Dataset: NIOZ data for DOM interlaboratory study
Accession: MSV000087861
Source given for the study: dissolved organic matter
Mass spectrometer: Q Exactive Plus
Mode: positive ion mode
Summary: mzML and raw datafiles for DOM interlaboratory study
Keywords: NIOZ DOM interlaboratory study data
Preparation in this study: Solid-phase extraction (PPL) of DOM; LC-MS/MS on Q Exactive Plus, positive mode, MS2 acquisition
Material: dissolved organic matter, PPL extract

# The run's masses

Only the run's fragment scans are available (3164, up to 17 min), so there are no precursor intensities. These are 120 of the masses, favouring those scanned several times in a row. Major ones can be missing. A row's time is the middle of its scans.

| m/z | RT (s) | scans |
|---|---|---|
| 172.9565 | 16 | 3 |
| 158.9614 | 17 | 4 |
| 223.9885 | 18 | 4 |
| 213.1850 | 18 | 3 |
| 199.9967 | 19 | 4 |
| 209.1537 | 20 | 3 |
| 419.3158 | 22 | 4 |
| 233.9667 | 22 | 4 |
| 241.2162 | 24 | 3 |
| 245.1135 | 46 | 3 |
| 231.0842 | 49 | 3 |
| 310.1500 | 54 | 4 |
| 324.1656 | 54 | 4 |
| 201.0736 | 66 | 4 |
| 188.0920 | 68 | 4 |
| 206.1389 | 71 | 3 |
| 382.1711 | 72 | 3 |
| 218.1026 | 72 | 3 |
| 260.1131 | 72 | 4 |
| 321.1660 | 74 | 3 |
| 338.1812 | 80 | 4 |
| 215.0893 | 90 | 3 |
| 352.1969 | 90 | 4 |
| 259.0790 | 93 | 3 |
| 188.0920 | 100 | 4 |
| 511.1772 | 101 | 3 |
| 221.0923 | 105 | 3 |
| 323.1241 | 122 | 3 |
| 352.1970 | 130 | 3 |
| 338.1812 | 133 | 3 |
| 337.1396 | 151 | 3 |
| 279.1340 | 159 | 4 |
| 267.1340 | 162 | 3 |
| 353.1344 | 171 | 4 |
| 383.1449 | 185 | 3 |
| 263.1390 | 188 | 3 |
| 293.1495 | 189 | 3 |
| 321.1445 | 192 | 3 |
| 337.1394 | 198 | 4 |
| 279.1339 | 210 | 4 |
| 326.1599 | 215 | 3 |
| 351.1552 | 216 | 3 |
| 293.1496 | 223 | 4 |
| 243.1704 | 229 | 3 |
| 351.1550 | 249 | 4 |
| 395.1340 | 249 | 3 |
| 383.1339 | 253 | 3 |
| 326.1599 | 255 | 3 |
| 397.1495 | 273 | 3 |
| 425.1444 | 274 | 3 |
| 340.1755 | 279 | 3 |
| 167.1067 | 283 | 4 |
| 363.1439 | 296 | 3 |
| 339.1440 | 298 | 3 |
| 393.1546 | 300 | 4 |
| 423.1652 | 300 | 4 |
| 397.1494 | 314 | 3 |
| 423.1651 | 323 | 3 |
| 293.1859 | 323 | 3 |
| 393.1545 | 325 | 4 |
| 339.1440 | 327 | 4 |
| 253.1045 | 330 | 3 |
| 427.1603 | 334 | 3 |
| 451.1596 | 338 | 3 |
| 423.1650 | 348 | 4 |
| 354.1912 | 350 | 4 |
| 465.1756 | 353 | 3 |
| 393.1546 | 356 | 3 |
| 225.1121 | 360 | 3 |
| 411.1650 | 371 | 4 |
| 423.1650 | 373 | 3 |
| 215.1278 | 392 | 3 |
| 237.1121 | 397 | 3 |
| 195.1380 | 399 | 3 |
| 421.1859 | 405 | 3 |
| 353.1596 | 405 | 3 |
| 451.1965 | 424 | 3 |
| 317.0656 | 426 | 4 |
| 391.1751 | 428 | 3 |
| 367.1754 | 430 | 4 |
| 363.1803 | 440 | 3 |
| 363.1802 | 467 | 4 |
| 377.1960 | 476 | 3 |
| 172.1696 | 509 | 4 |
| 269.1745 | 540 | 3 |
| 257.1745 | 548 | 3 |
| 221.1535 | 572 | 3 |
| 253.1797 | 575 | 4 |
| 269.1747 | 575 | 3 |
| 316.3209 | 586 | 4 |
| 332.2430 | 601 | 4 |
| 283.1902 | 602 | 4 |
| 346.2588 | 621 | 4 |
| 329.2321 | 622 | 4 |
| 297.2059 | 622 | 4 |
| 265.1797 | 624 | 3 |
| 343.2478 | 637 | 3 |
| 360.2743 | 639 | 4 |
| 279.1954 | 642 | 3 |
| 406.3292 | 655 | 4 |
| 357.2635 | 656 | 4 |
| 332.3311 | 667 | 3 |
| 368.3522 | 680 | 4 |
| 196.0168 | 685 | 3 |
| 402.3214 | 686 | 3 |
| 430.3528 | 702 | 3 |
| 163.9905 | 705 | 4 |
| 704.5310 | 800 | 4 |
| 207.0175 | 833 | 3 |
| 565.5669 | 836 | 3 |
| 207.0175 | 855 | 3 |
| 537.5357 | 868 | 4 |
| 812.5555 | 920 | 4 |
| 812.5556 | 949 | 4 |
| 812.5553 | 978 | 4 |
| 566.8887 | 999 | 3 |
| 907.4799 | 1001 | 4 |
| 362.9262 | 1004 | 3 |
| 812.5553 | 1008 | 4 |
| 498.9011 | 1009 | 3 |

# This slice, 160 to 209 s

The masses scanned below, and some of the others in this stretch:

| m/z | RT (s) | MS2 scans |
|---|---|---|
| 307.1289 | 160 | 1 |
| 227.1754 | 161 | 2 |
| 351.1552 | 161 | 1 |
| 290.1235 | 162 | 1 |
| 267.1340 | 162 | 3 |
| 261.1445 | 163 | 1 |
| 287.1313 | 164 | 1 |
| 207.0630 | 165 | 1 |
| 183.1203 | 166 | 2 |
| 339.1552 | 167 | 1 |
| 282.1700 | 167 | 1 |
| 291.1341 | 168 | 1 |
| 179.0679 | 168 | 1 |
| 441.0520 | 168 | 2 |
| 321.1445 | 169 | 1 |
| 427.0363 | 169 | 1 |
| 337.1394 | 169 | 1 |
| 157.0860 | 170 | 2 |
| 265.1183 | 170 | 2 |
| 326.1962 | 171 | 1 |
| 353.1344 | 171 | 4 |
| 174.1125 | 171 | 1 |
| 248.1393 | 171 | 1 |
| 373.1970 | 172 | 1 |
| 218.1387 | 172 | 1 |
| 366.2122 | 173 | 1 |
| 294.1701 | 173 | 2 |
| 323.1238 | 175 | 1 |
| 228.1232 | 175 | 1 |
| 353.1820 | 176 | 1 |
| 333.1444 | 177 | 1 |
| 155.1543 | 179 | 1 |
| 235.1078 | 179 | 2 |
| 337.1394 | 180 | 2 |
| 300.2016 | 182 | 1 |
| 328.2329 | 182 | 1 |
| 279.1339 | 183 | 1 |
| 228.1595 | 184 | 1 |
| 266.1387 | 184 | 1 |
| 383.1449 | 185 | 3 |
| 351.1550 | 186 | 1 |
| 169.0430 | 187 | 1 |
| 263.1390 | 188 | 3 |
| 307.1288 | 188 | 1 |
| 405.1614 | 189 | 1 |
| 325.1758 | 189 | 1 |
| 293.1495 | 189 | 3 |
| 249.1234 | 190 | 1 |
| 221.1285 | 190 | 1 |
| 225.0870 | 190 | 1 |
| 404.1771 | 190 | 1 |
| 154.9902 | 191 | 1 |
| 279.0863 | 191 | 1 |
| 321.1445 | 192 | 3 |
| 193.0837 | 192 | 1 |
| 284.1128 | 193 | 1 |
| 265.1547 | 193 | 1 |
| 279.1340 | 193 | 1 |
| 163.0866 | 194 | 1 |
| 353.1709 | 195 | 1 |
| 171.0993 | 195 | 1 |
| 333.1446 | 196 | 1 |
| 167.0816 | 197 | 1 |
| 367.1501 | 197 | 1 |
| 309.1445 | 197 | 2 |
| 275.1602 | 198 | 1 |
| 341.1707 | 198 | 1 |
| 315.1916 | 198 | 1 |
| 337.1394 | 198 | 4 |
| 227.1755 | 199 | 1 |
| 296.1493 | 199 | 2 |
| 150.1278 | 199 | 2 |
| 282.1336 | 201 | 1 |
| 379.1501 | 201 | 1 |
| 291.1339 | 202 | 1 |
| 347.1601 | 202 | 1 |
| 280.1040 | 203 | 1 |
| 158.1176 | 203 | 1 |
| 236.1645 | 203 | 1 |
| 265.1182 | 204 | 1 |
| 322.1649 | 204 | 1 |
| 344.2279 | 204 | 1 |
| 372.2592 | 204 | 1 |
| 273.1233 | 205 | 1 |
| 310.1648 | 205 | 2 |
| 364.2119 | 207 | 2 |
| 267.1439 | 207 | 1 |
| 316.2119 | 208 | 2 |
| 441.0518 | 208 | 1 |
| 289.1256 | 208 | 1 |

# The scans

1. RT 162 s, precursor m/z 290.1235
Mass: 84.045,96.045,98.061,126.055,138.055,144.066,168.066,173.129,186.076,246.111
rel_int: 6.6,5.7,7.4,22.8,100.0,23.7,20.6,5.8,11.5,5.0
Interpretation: The ion is C12H20NO7+. Estimated probability 1.00. Likely class: Organooxygen compounds.
Peaks:
  84.045 = C4H6NO+
  96.045 = C5H6NO+
  98.061 = C5H8NO+
  126.055 = C6H8NO2+
  138.055 = C7H8NO2+
  144.066 = C6H10NO3+
  168.066 = C8H10NO3+
  186.076 = C8H12NO4+

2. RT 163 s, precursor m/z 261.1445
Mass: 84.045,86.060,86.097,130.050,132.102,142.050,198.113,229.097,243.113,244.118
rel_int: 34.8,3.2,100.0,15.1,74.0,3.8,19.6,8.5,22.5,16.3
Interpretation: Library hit: gamma-Glutamylleucine; C11H20N2O5; [M+H]+; CC(C)CC(N=C(O)CCC(N)C(=O)O)C(=O)O. Isomers are not excluded.
Peaks:
  84.045 = C4H6NO+
  86.060 = C4H8NO+
  86.097 = C5H12N+
  130.050 = C5H8NO3+
  132.102 = C6H14NO2+
  142.050 = C6H8NO3+
  198.113 = C10H16NO3+ (loss of CH5NO2)
  244.118 = C11H18NO5+ (loss of NH3)

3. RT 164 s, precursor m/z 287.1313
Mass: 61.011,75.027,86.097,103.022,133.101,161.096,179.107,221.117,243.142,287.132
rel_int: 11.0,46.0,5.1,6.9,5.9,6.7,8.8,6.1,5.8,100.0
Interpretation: Precursor ion composition C14H23O4S+; no structure assigned.
Peaks:
  61.011 = C2H5S+
  75.027 = C3H7S+
  103.022 = C4H7OS+
  133.101 = C10H13+
  161.096 = C11H13O+
  179.107 = C11H15O2+
  221.117 = C13H17O3+
  243.142 = C13H23O2S+ (loss of CO2)
  287.132 = C14H23O4S+ precursor

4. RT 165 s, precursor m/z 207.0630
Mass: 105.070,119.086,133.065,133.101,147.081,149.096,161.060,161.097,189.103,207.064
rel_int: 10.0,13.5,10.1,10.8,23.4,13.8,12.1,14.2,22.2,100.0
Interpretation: By mass alone: 105.070 C8H9+.

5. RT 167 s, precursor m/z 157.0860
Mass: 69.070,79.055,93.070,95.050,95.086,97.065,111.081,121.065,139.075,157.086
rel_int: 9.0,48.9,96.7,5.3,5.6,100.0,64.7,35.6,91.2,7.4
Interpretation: Likely formula C8H12O3 ([M+H]+, ion C8H13O3+). Estimated probability 0.90.
Structure candidates for C8H12O3 [M+H]+, most likely first:
  4-(3-oxobutyl)oxolan-2-one, CC(=O)CCC1COC(=O)C1 (14%)
  5-(3-oxobutyl)oxolan-2-one, CC(=O)CCC1CCC(=O)O1 (7%)
  5,5-dimethyl-3,3a,6,6a-tetrahydrofuro[3,2-b]furan-2-one, CC1(C)CC2OC(=O)CC2O1 (6%)
  not listed (73%)
Peaks:
  69.070 = C5H9+ (loss of C3H4O3)
  79.055 = C6H7+ (loss of C2H6O3)
  93.070 = C7H9+ (loss of CH2O2 + H2O)
  95.050 = C6H7O+ (loss of C2H6O2)
  95.086 = C7H11+ (loss of CH2O3)
  97.065 = C6H9O+ (loss of C2H4O2)
  111.081 = C7H11O+ (loss of CH2O2)
  121.065 = C8H9O+ (loss of 2 H2O)
  139.075 = C8H11O2+ (loss of H2O)
  157.086 = C8H13O3+ precursor

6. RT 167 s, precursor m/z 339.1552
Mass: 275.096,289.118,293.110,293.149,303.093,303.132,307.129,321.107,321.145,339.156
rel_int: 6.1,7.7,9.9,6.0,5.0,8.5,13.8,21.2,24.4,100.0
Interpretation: The ion is C16H23N2O6+. Estimated probability 0.94.
Structure candidates for C16H22N2O6 [M+H]+, most likely first:
  Pyriferine b, C=C1CCC(OC)C(=O)C1=C(O)C1(C)NC(=O)CCC(N)C(=O)O1 (13%)
  not listed (87%)
Peaks:
  289.118 = C15H17N2O4+
  321.145 = C16H21N2O5+ (loss of H2O)
  339.156 = C16H23N2O6+ precursor

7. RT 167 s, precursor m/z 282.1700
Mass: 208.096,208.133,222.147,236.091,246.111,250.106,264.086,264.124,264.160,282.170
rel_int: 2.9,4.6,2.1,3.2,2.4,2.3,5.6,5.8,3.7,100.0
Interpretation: The ion is C15H24NO4+. A better scan would help confirm this.

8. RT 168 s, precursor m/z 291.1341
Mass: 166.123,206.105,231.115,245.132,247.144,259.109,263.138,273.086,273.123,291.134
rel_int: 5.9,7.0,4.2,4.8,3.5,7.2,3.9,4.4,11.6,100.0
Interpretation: The ion is C15H19N2O4+. Estimated probability 0.99.
Peaks:
  166.123 = C10H16NO+
  206.105 = C11H14N2O2+•
  247.144 = C14H19N2O2+ (loss of CO2)
  259.109 = C14H15N2O3+ (loss of CH4O)
  291.134 = C15H19N2O4+ precursor

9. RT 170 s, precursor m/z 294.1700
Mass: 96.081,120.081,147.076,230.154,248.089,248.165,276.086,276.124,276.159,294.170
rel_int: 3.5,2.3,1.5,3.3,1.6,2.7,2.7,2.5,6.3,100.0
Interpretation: The ion is C16H24NO4+. Estimated probability 1.00.
Peaks:
  96.081 = C6H10N+
  120.081 = C8H10N+
  230.154 = C15H20NO+ (loss of CH2O2 + H2O)
  248.165 = C15H22NO2+ (loss of CH2O2)
  276.159 = C16H22NO3+ (loss of H2O)
  294.170 = C16H24NO4+ precursor

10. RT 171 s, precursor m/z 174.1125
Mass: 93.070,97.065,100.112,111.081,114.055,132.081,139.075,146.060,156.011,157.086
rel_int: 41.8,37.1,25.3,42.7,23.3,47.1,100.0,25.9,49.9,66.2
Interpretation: Comes out with scan 5, and the two masses fit one molecule, C8H12O3, as [M+H]+ there and [M+NH4]+ here. The ion is then C8H16NO3+.
Peaks:
  93.070 = C7H9+
  97.065 = C6H9O+ (loss of C2H7NO2)
  111.081 = C7H11O+ (loss of CH5NO2)
  139.075 = C8H11O2+ (loss of H2O + NH3)
  157.086 = C8H13O3+ (loss of NH3)

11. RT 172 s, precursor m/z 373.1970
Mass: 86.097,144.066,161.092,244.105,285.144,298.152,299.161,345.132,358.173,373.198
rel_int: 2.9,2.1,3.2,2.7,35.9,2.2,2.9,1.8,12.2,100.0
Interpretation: Likely formula C17H28N2O7 ([M+H]+, ion C17H29N2O7+). Estimated probability 0.95.
Peaks:
  86.097 = C5H12N+
  144.066 = C6H10NO3+
  161.092 = C6H13N2O3+
  285.144 = C13H21N2O5+ (loss of C4H8O2)
  299.161 = C14H23N2O5+ (loss of C3H6O2)
  358.173 = C16H26N2O7+•
  373.198 = C17H29N2O7+ precursor

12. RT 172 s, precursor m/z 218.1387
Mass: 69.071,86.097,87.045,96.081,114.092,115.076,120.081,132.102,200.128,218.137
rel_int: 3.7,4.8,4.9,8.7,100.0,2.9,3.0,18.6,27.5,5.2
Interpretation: The ion is C10H20NO4+. Estimated probability 1.00.
Peaks:
  86.097 = C5H12N+
  87.045 = C4H7O2+
  96.081 = C6H10N+
  114.092 = C6H12NO+
  132.102 = C6H14NO2+ (loss of C4H6O2)
  200.128 = C10H18NO3+ (loss of H2O)
  218.137 = C10H20NO4+ precursor

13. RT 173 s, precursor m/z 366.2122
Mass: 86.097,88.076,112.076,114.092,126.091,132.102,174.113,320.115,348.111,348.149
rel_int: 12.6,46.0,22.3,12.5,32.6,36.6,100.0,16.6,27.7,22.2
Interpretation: Likely formula C16H31NO8 ([M+H]+, ion C16H32NO8+). Estimated probability 0.94. Likely class: Organooxygen compounds.
Peaks:
  86.097 = C5H12N+
  88.076 = C4H10NO+
  112.076 = C6H10NO+
  114.092 = C6H12NO+
  126.091 = C7H12NO+
  132.102 = C6H14NO2+
  174.113 = C8H16NO3+

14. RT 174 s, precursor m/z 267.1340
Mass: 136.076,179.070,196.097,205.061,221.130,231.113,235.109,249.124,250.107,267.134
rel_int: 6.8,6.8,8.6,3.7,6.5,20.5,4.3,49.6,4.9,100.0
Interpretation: Likely formula C13H18N2O4 ([M+H]+, ion C13H19N2O4+). Estimated probability 0.71.
Structure candidates for C13H18N2O4 [M+H]+, most likely first:
  jenamidine B, CC(=CC(C)O)C1=CC(=O)N2CCCC(=O)C2(O)N1 (8%)
  2-(4-aminobutanoylamino)-3-(4-hydroxyphenyl)propanoic acid, NCCCC(=O)NC(Cc1ccc(O)cc1)C(=O)O (6%)
  not listed (86%)
Peaks:
  136.076 = C8H10NO+
  179.070 = C10H11O3+ (loss of C3H8N2O)
  196.097 = C10H14NO3+ (loss of C3H5NO)
  205.061 = C10H9N2O3+
  221.130 = C12H17N2O2+ (loss of CH2O2)
  231.113 = C13H15N2O2+ (loss of 2 H2O)
  235.109 = C12H15N2O3+ (loss of CH4O)
  249.124 = C13H17N2O3+ (loss of H2O)
  250.107 = C13H16NO4+ (loss of NH3)
  267.134 = C13H19N2O4+ precursor

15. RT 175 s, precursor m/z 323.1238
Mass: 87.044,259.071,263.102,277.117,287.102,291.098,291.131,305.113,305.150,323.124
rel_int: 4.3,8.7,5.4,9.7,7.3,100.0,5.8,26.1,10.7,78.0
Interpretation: The ion is C15H19N2O6+. Estimated probability 0.99.
Peaks:
  87.044 = C4H7O2+
  291.098 = C14H15N2O5+ (loss of CH4O)
  323.124 = C15H19N2O6+ precursor

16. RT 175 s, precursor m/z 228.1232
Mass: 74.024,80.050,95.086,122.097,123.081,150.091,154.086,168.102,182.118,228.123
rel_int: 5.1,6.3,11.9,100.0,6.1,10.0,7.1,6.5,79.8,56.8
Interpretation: Likely formula C11H17NO4 ([M+H]+, ion C11H18NO4+). Estimated probability 0.91. Likely class: Carboxylic acids and derivatives.
Structure candidates for C11H17NO4 [M+H]+, most likely first:
  C=C(C)C1CNC(C(=O)O)C1CC(=O)OC (in silico) (15%)
  not listed (85%)
Peaks:
  74.024 = C2H4NO2+
  80.050 = C5H6N+
  95.086 = C7H11+
  122.097 = C8H12N+
  123.081 = C8H11O+
  150.091 = C9H12NO+ (loss of C2H6O3)
  154.086 = C8H12NO2+ (loss of C3H6O2)
  168.102 = C9H14NO2+ (loss of C2H4O2)
  182.118 = C10H16NO2+ (loss of CH2O2)
  228.123 = C11H18NO4+ precursor

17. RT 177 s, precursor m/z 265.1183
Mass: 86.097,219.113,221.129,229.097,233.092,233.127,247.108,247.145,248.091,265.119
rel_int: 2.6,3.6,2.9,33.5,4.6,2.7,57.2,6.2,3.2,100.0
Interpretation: The ion is C13H17N2O4+. Estimated probability 1.00.
Peaks:
  86.097 = C5H12N+
  219.113 = C12H15N2O2+ (loss of CH2O2)
  221.129 = C12H17N2O2+ (loss of CO2)
  229.097 = C13H13N2O2+ (loss of 2 H2O)
  233.092 = C12H13N2O3+ (loss of CH4O)
  247.108 = C13H15N2O3+ (loss of H2O)
  265.119 = C13H17N2O4+ precursor

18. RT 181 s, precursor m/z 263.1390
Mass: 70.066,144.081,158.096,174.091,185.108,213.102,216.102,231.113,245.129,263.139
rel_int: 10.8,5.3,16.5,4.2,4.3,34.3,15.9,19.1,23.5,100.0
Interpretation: The ion is C14H19N2O3+. Estimated probability 1.00.
Peaks:
  70.066 = C4H8N+
  144.081 = C10H10N+
  158.096 = C11H12N+
  174.091 = C11H12NO+ (loss of C3H7NO2)
  185.108 = C12H13N2+ (loss of C2H6O3)
  213.102 = C13H13N2O+
  216.102 = C13H14NO2+ (loss of CH5NO)
  231.113 = C13H15N2O2+ (loss of CH4O)
  245.129 = C14H17N2O2+ (loss of H2O)
  263.139 = C14H19N2O3+ precursor

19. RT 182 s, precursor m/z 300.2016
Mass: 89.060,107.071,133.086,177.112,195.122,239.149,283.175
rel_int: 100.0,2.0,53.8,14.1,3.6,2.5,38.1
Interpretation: Hexaethylene glycol, OCCOCCOCCOCCOCCOCCO; C12H26O7, [M+NH4]+. No standard was run. Estimated probability 0.95. Likely class: Organooxygen compounds.
Structure candidates for C12H26O7 [M+NH4]+, most likely first:
  Hexaethylene glycol, OCCOCCOCCOCCOCCOCCO (95%)
  not listed (5%)
Peaks:
  89.060 = C4H9O2+
  133.086 = C6H13O3+
  283.175 = C12H27O7+ (loss of NH3)

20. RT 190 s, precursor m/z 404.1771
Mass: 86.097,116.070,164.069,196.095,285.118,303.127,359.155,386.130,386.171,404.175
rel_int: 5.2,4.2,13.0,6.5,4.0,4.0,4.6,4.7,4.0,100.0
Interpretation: By mass alone: 86.097 C5H12N+.

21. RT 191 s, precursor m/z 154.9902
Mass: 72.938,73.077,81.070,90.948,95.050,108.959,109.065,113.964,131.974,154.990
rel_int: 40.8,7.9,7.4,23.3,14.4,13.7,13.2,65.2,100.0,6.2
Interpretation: Reads as inorganic or metal-containing ion. Estimated probability 0.80.

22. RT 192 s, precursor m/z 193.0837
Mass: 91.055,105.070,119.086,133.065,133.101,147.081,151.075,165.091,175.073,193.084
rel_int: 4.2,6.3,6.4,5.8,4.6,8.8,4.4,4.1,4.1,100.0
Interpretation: Likely formula C9H14O3 ([M+Na]+, ion C9H14NaO3+). Estimated probability 0.77.
Peaks:
  91.055 = C7H7+
  105.070 = C8H9+
  119.086 = C9H11+
  133.065 = C9H9O+
  151.075 = C9H11O2+
  175.073 = C9H12NaO2+ (loss of H2O)
  193.084 = C9H14NaO3+ precursor

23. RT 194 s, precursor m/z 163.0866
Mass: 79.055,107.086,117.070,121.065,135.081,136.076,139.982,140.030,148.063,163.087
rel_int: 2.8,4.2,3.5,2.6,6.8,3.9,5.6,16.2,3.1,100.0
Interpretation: Best ion formula, uncertain: C9H11N2O+.

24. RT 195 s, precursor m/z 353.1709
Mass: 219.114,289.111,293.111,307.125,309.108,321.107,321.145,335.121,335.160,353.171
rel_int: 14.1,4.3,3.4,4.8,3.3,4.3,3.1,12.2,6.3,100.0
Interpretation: Precursor loses CH4O to 321.145.

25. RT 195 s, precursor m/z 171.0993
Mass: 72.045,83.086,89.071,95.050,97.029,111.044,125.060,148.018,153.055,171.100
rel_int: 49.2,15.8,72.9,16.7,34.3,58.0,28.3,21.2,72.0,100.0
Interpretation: By mass alone: 125.060 C7H9O2+, 111.044 C6H7O2+, 97.029 C5H5O2+, 95.050 C6H7O+.

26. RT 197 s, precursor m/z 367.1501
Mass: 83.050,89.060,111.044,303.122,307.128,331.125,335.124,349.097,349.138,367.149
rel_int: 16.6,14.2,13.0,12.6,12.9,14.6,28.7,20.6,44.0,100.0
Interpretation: By mass alone: 111.044 C6H7O2+, 89.060 C4H9O2+, 83.050 C5H7O+.

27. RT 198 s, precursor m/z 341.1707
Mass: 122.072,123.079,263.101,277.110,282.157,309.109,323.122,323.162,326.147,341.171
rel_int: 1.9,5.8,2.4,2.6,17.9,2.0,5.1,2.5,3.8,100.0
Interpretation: Best ion formula, uncertain: C16H25N2O6+. This ion alone may not settle the call. Estimated probability 0.80.
Peaks:
  282.157 = C14H22N2O4+•
  323.162 = C16H23N2O5+ (loss of H2O)
  326.147 = C15H22N2O6+•
  341.171 = C16H25N2O6+ precursor

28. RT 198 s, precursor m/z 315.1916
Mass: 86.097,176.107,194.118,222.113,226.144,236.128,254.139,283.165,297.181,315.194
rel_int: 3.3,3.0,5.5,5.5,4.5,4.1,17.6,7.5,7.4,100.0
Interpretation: Best ion formula, uncertain: C15H27N2O5+. This spectrum alone may not be enough to confirm it. Estimated probability 0.74.
Peaks:
  86.097 = C5H12N+
  194.118 = C11H16NO2+
  222.113 = C12H16NO3+
  226.144 = C12H20NO3+ (loss of C3H7NO2)
  236.128 = C13H18NO3+
  254.139 = C13H20NO4+ (loss of C2H7NO)
  297.181 = C15H25N2O4+ (loss of H2O)
  315.194 = C15H27N2O5+ precursor

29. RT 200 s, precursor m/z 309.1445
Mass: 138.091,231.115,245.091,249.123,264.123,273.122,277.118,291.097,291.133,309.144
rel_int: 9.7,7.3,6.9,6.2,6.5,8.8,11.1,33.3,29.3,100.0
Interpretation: The ion is C15H21N2O5+.

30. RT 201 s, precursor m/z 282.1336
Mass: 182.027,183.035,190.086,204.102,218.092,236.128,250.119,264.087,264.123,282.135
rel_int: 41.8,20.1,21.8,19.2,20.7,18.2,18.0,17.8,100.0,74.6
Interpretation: Likely formula C14H19NO5 ([M+H]+, ion C14H20NO5+). A better scan would help confirm this. Estimated probability 0.72.
Peaks:
  190.086 = C11H12NO2+ (loss of C3H8O3)
  204.102 = C12H14NO2+ (loss of C2H6O3)
  236.128 = C13H18NO3+ (loss of CH2O2)
  264.123 = C14H18NO4+ (loss of H2O)
  282.135 = C14H20NO5+ precursor

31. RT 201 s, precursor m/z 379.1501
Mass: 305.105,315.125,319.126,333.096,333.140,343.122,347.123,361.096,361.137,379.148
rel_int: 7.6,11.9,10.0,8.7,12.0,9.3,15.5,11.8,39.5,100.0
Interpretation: No confident match or formula.

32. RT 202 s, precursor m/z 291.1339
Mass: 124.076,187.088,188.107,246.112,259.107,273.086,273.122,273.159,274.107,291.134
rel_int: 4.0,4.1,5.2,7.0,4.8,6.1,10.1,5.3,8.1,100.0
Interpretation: The ion is C15H19N2O4+. Estimated probability 0.98.
Peaks:
  124.076 = C7H10NO+
  187.088 = C11H11N2O+
  188.107 = C12H14NO+
  246.112 = C14H16NO3+ (loss of CH3NO)
  291.134 = C15H19N2O4+ precursor

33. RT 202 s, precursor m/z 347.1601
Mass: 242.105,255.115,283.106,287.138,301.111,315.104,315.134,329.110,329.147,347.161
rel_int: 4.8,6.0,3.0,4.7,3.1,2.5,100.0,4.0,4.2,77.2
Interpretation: The ion is C18H23N2O5+.

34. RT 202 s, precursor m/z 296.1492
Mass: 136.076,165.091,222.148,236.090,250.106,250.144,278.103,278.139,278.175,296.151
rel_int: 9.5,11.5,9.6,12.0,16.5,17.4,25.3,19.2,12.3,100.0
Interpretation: The ion is C15H22NO5+. A better scan would help confirm this. Estimated probability 0.98.
Peaks:
  136.076 = C8H10NO+
  165.091 = C10H13O2+
  250.144 = C14H20NO3+ (loss of CH2O2)
  278.139 = C15H20NO4+ (loss of H2O)
  296.151 = C15H22NO5+ precursor

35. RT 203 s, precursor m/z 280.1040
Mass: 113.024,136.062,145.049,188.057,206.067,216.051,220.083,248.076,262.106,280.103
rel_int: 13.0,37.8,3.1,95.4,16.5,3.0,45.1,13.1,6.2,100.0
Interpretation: Precursor loses C2H4O2 to 220.083. By mass alone: 136.062 C5H6N5+, 113.024 C5H5O3+.

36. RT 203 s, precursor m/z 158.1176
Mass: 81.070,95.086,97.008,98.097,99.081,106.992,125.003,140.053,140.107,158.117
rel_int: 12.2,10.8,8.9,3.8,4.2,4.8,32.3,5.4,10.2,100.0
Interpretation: The ion is C8H16NO2+.

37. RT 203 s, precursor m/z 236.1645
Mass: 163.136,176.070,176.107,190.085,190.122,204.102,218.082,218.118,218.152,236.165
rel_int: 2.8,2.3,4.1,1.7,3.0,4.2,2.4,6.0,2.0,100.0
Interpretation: Likely formula C14H21NO2 ([M+H]+, ion C14H22NO2+).

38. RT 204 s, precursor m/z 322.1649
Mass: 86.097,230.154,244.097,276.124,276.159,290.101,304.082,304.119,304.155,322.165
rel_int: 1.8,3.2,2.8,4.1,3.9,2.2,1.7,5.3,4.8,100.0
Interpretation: Likely formula C17H23NO5 ([M+H]+, ion C17H24NO5+). Estimated probability 0.86.
Peaks:
  86.097 = C5H12N+
  230.154 = C15H20NO+ (loss of C2H4O4)
  244.097 = C14H14NO3+
  276.124 = C15H18NO4+ (loss of C2H6O)
  276.159 = C16H22NO3+ (loss of CH2O2)
  304.155 = C17H22NO4+ (loss of H2O)
  322.165 = C17H24NO5+ precursor

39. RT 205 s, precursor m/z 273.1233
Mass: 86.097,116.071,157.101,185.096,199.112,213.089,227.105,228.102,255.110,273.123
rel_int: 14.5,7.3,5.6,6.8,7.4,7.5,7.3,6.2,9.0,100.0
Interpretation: Likely formula C15H16N2O3 ([M+H]+, ion C15H17N2O3+). Estimated probability 0.83.
Peaks:
  86.097 = C5H12N+
  116.071 = C5H10NO2+
  157.101 = C12H13+
  185.096 = C13H13O+ (loss of C2H4N2O2)
  199.112 = C14H15O+ (loss of CH2N2O2)
  228.102 = C14H14NO2+ (loss of CH3NO)
  273.123 = C15H17N2O3+ precursor

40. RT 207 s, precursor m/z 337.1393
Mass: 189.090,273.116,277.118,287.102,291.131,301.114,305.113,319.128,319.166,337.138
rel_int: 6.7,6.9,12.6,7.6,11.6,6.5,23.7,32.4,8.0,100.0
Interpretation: Precursor loses CH4O to 305.113.

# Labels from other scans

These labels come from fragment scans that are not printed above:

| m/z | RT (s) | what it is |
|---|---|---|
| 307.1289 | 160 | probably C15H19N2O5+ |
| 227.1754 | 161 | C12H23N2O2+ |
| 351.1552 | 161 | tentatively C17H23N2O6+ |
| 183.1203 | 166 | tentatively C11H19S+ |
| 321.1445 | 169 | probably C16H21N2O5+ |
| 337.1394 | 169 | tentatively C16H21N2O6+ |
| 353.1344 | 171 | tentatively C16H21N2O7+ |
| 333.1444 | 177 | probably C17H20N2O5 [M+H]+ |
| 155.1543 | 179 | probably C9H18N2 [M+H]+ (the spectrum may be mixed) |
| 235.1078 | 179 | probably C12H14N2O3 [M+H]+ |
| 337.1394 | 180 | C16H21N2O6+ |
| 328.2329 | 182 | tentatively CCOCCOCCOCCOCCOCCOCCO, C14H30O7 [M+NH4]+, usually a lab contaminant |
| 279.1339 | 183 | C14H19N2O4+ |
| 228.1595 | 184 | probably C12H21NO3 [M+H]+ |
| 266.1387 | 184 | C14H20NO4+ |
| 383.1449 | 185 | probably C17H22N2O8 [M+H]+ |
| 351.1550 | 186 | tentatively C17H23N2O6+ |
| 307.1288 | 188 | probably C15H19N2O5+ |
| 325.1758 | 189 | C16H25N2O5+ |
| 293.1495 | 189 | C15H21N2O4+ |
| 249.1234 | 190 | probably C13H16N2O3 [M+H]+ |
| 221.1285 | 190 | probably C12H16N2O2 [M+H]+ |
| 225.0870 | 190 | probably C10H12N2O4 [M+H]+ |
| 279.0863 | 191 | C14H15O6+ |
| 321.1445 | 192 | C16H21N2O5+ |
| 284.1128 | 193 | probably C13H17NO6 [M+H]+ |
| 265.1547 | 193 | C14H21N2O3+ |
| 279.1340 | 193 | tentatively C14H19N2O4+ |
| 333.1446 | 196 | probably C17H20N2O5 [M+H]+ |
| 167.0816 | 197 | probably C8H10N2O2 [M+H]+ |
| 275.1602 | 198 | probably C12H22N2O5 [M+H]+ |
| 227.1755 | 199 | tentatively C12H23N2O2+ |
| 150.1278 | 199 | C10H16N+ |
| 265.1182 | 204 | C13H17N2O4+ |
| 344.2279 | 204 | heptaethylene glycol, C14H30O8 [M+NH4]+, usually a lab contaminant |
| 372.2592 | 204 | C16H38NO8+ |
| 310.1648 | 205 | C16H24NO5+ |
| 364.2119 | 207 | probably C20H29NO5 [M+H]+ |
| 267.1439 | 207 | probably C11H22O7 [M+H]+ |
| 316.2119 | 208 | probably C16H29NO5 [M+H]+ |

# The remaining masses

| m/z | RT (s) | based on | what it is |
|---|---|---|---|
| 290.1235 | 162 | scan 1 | C12H20NO7+ |
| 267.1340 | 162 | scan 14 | probably C13H18N2O4 [M+H]+ |
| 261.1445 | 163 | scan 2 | putatively gamma-Glutamylleucine or an isomer, C11H20N2O5 [M+H]+ |
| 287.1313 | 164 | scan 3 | C14H23O4S+ |
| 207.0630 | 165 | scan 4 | not assigned |
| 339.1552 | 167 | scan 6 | C16H23N2O6+ |
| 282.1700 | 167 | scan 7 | probably C15H24NO4+ |
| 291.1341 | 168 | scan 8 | C15H19N2O4+ |
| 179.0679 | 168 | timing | probably [M+Na]+ of the molecule that gives 157.0860 (C8H12O3) |
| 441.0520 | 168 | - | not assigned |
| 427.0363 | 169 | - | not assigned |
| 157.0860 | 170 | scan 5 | probably C8H12O3 [M+H]+ |
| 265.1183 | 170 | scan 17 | C13H17N2O4+ |
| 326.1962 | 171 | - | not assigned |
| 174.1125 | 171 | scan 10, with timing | probably [M+NH4]+ of the molecule that gives 157.0860 (C8H12O3) |
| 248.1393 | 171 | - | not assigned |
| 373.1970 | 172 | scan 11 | probably C17H28N2O7 [M+H]+ |
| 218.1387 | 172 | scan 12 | C10H20NO4+ |
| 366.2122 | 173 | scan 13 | probably C16H31NO8 [M+H]+ |
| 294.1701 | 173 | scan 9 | C16H24NO4+ |
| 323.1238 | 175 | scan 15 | C15H19N2O6+ |
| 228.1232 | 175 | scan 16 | probably C11H17NO4 [M+H]+ |
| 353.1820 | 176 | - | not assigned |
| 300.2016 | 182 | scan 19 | Hexaethylene glycol, C12H26O7 [M+NH4]+, usually a lab contaminant |
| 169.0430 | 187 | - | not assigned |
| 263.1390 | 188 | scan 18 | C14H19N2O3+ |
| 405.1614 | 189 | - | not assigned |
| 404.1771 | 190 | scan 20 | not assigned |
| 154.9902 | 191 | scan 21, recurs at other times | probably an inorganic or metal-containing ion (perhaps background, or a peak's tail) |
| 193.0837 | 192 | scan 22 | probably C9H14O3 [M+Na]+ |
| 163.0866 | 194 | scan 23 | tentatively C9H11N2O+ |
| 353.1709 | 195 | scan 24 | not assigned |
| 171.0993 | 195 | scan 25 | not assigned |
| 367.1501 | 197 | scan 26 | not assigned |
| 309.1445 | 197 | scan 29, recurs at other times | probably C15H21N2O5+ (perhaps background, or a peak's tail) |
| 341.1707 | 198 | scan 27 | tentatively C16H25N2O6+ |
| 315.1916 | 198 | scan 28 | tentatively C15H27N2O5+ |
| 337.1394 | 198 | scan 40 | not assigned |
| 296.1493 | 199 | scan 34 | probably C15H22NO5+ |
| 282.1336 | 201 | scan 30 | probably C14H19NO5 [M+H]+ |
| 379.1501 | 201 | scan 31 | not assigned |
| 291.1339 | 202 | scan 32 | C15H19N2O4+ |
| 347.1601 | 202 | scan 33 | probably C18H23N2O5+ |
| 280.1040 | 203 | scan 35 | not assigned |
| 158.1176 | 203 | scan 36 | probably C8H16NO2+ |
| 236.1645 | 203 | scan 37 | probably C14H21NO2 [M+H]+ |
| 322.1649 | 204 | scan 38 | probably C17H23NO5 [M+H]+ |
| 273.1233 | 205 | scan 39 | probably C15H16N2O3 [M+H]+ |
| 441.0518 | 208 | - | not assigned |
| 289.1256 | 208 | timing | probably [M+Na]+ of the molecule that gives 267.1439 (C11H22O7) |

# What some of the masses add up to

- At 170 s, 3 masses probably come from one molecule, C8H12O3: 157.0860 [M+H]+, 179.0679 [M+Na]+ and 174.1125 [M+NH4]+.
- At 207 s, 2 masses probably come from one molecule, C11H22O7: 267.1439 [M+H]+ and 289.1256 [M+Na]+.